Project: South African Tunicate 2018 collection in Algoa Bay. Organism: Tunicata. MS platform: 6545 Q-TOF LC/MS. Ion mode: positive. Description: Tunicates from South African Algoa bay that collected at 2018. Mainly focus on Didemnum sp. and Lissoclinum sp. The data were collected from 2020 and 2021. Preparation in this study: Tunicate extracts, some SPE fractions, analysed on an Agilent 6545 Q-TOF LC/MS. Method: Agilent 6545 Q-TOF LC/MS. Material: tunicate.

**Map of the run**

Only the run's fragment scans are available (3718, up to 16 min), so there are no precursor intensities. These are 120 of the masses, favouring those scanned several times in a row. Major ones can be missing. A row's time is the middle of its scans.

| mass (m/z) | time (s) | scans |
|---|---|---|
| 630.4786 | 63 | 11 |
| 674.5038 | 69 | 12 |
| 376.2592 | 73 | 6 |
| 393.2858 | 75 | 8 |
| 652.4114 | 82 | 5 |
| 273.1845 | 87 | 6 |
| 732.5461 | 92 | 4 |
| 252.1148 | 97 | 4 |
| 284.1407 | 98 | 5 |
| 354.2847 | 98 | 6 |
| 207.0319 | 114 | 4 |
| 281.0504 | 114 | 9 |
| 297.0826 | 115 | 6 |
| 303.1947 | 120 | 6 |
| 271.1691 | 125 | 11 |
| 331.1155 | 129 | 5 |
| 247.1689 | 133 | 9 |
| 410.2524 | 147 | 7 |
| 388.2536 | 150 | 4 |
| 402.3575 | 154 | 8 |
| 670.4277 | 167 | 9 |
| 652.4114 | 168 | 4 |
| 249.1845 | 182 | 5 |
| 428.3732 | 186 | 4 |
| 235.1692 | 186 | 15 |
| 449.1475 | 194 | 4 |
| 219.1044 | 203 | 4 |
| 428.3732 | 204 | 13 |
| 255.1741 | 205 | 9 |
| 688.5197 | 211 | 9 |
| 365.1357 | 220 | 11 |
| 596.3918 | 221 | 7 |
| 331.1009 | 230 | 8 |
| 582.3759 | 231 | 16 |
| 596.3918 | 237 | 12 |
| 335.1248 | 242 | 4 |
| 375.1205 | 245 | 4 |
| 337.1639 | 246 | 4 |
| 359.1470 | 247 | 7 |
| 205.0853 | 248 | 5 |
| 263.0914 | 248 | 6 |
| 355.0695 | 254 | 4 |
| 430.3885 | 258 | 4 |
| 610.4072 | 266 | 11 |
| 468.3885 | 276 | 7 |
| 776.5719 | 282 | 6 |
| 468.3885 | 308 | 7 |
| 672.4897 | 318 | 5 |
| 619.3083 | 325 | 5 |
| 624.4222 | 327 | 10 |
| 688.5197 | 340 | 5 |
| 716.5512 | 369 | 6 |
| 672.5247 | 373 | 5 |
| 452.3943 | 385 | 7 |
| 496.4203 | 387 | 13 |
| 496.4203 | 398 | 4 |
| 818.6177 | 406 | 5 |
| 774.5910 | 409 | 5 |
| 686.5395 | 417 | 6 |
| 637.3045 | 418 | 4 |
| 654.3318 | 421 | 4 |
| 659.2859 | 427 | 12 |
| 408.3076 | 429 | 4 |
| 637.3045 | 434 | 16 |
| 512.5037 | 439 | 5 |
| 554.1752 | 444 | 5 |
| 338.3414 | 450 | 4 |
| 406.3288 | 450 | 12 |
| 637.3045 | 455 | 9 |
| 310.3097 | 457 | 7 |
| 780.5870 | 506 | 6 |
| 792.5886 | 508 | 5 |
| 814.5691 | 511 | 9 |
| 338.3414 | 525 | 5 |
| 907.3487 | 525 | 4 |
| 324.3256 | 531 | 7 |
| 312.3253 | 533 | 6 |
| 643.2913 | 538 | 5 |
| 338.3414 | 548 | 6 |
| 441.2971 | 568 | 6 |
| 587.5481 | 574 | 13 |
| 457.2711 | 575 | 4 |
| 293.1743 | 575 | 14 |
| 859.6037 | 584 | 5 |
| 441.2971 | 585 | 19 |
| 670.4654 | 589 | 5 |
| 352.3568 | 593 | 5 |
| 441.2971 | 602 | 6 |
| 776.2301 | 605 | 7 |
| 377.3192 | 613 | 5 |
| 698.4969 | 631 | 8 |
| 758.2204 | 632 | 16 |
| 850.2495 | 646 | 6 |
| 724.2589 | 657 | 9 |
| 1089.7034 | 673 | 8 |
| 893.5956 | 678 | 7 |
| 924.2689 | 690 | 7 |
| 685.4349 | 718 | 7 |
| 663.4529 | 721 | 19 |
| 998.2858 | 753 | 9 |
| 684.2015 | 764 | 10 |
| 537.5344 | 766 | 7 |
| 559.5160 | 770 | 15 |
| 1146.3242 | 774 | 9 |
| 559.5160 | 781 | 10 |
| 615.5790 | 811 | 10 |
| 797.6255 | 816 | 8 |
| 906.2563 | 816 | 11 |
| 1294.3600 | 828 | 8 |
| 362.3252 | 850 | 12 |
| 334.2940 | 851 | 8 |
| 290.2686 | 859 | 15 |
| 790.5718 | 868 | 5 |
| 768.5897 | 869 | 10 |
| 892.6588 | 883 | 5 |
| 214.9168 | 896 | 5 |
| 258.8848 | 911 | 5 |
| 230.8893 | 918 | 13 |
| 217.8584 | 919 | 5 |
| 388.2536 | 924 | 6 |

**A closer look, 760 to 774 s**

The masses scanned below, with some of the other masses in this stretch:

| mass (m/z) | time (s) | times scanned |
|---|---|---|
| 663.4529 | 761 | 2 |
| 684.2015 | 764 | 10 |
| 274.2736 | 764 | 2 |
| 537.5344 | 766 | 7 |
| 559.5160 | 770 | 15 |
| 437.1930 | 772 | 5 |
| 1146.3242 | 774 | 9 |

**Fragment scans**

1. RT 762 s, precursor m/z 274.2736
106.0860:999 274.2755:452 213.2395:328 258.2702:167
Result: Composition C16H36NO2+; not identified further.
Ranked candidates for C16H32O2 [M+NH4]+: Palmitic acid, CCCCCCCCCCCCCCCC(=O)O (0.26); Methyl pentadecanoate, CCCCCCCCCCCCCCC(=O)OC (0.04); other (0.70)
Peaks: 274.2755 C16H36NO2+ precursor; 106.0860 C4H12NO2+

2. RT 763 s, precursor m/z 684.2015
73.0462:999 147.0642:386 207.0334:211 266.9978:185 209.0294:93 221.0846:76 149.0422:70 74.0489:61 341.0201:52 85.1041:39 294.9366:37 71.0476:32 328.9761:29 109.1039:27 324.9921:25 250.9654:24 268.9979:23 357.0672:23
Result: Likely siloxane background ion.

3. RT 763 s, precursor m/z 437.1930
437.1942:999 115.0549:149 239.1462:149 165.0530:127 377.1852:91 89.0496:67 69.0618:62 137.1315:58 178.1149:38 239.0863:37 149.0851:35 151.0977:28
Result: Tentative composition C24H30NaO6+. This scan alone may not settle the call.

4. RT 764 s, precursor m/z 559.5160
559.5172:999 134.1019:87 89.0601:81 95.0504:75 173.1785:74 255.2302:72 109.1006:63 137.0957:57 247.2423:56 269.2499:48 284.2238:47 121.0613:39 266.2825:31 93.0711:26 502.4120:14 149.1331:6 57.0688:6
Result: Tentative composition C34H68N2NaO2+. This ion alone may not settle the call.

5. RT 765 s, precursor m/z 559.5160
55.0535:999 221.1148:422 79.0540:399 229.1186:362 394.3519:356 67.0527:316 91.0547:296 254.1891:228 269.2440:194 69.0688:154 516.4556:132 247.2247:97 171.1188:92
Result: [M+Na]+ of C34H68N2O2; a weak lead is N-[2-(hexadecanoylamino)ethyl]hexadecanamide, CCCCCCCCCCCCCCCC(=O)NCCNC(=O)CCCCCCCCCCCCCCC or something close to it. This ion alone may not settle the call.
Peaks: 91.0547 C7H7+; 79.0540 C6H7+; 55.0535 C4H7+

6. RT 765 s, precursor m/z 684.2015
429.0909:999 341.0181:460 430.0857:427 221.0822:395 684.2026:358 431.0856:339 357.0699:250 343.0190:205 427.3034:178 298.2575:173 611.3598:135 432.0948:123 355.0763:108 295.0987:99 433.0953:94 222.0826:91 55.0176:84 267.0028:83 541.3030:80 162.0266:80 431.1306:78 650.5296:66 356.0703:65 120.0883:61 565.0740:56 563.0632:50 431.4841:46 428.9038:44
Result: Likely siloxane background ion. This scan alone may not settle the call.

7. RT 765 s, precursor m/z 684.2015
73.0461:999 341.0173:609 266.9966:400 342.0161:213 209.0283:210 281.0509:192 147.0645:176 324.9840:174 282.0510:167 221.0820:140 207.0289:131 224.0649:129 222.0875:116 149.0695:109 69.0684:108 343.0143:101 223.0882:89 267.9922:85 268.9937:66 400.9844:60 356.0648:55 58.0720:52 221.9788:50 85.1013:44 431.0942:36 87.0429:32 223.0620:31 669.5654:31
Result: Likely siloxane background ion.

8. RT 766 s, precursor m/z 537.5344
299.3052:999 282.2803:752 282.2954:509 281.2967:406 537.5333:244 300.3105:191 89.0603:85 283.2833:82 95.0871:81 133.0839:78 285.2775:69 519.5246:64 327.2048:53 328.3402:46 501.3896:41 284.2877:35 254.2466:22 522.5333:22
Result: Appears at about the same time as scan 5, and together they fit one molecule, C34H68N2O2, as [M+Na]+ there and [M+H]+ here. [M+H]+ of C34H68N2O2; a weak lead is N-[2-(hexadecanoylamino)ethyl]hexadecanamide, CCCCCCCCCCCCCCCC(=O)NCCNC(=O)CCCCCCCCCCCCCCC or something close to it. Likely class: Fatty Acyls. This scan alone may not settle the call.
Peaks: 537.5333 C34H69N2O2+ precursor; 519.5246 C34H67N2O+ (H2O lost); 299.3052 C18H39N2O+; 285.2775 C18H37O2+; 282.2803 C18H36NO+

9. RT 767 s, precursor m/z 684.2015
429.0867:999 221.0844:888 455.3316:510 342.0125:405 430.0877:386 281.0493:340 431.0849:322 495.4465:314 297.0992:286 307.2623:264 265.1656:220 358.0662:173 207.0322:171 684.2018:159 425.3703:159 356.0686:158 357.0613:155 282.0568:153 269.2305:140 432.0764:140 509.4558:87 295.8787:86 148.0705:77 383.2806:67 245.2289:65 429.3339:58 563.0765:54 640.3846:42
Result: Likely siloxane background ion. This scan alone may not settle the call.

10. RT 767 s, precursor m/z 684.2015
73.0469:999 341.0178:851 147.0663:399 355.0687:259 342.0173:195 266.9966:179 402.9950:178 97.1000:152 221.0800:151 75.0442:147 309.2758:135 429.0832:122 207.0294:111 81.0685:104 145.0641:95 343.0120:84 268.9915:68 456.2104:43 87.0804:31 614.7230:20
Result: Likely siloxane background ion.

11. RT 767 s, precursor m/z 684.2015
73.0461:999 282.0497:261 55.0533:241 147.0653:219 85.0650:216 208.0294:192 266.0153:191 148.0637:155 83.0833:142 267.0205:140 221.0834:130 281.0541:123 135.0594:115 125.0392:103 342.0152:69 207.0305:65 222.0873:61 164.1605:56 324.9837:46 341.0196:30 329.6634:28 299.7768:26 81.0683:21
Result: Likely siloxane background ion. This scan alone may not settle the call.

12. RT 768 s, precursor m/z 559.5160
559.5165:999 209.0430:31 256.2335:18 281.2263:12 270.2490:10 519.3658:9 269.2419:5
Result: Composition C34H68N2NaO2+; not identified further. This ion alone may not settle the call.

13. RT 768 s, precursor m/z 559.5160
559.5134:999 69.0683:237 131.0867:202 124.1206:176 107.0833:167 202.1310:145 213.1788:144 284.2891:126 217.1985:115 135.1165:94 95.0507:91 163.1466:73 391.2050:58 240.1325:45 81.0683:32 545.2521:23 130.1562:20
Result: Composition C34H68N2NaO2+; not identified further. This ion alone may not settle the call.

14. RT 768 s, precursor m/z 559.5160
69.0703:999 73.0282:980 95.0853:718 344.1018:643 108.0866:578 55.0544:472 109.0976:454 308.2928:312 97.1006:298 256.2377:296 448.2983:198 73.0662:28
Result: [M+Na]+ of C34H68N2O2; a weak lead is N-[2-(hexadecanoylamino)ethyl]hexadecanamide, CCCCCCCCCCCCCCCC(=O)NCCNC(=O)CCCCCCCCCCCCCCC or something close to it. This ion alone may not settle the call.
Peaks: 97.1006 C7H13+; 95.0853 C7H11+; 73.0282 C3H5O2+; 69.0703 C5H9+; 55.0544 C4H7+

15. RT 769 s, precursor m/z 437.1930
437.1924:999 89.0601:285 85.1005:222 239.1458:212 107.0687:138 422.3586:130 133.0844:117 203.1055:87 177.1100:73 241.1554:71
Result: Tentative composition C24H30NaO6+. This scan alone may not settle the call.

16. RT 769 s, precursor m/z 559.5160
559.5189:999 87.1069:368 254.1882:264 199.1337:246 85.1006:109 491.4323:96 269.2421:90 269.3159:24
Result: C34H68N2NaO2+; most likely C34H68N2O2 as [M+Na]+. No structure assigned. This ion alone may not settle the call.
Peaks: 559.5189 C34H68N2NaO2+ precursor; 85.1006 C6H13+

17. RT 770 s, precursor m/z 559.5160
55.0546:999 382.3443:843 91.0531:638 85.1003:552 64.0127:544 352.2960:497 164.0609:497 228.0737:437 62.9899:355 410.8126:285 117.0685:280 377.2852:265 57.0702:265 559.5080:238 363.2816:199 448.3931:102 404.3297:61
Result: Tentative composition C34H68N2NaO2+. This ion alone may not settle the call. Much of the strong signal is not assigned to this ion.

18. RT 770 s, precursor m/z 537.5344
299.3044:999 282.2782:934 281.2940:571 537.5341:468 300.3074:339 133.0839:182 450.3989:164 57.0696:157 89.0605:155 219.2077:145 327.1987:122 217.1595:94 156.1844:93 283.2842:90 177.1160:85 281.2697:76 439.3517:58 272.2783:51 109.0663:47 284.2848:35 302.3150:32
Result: Elutes with scan 5, and the two masses fit one molecule, C34H68N2O2, as [M+Na]+ there and [M+H]+ here. [M+H]+ of C34H68N2O2; a weak lead is N-[2-(hexadecanoylamino)ethyl]hexadecanamide, CCCCCCCCCCCCCCCC(=O)NCCNC(=O)CCCCCCCCCCCCCCC or something close to it. Likely class: Fatty Acyls.
Peaks: 537.5341 C34H69N2O2+ precursor; 299.3044 C18H39N2O+; 282.2782 C18H36NO+; 281.2940 C18H37N2+; 219.2077 C11H27N2O2+; 217.1595 C15H21O+; 57.0696 C4H9+

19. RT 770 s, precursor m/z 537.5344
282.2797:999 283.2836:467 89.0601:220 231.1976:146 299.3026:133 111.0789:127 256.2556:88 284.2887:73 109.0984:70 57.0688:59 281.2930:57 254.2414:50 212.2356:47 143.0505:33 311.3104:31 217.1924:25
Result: Appears at about the same time as scan 5, and the two masses fit one molecule, C34H68N2O2, as [M+Na]+ there and [M+H]+ here. [M+H]+ of C34H68N2O2; a weak lead is N-[2-(hexadecanoylamino)ethyl]hexadecanamide, CCCCCCCCCCCCCCCC(=O)NCCNC(=O)CCCCCCCCCCCCCCC or something close to it. This scan alone may not settle the call.
Peaks: 282.2797 C18H36NO+; 231.1976 C16H25N+•

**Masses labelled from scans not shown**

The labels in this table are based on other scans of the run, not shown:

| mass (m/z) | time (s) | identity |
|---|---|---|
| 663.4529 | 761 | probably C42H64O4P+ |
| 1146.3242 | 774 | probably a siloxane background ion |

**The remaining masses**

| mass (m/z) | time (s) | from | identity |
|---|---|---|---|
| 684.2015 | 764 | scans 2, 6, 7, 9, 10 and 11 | probably a siloxane background ion |
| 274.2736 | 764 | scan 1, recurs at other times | C16H36NO2+ (perhaps background, or a peak's tail) |
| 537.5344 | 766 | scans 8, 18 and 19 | tentatively N-[2-(hexadecanoylamino)ethyl]hexadecanamide or an isomer, C34H68N2O2 [M+H]+, usually a lab contaminant |
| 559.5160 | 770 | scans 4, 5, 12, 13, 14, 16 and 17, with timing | probably [M+Na]+ of the molecule that gives 537.5344 (tentatively N-[2-(hexadecanoylamino)ethyl]hexadecanamide or an isomer), usually a lab contaminant |
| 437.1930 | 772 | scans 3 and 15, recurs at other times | tentatively C24H30NaO6+ (perhaps background, or a peak's tail) |

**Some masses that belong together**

- At 766 s, 2 masses probably come from one molecule, tentatively N-[2-(hexadecanoylamino)ethyl]hexadecanamide or an isomer (C34H68N2O2), usually a lab contaminant: 537.5344 [M+H]+ and 559.5160 [M+Na]+.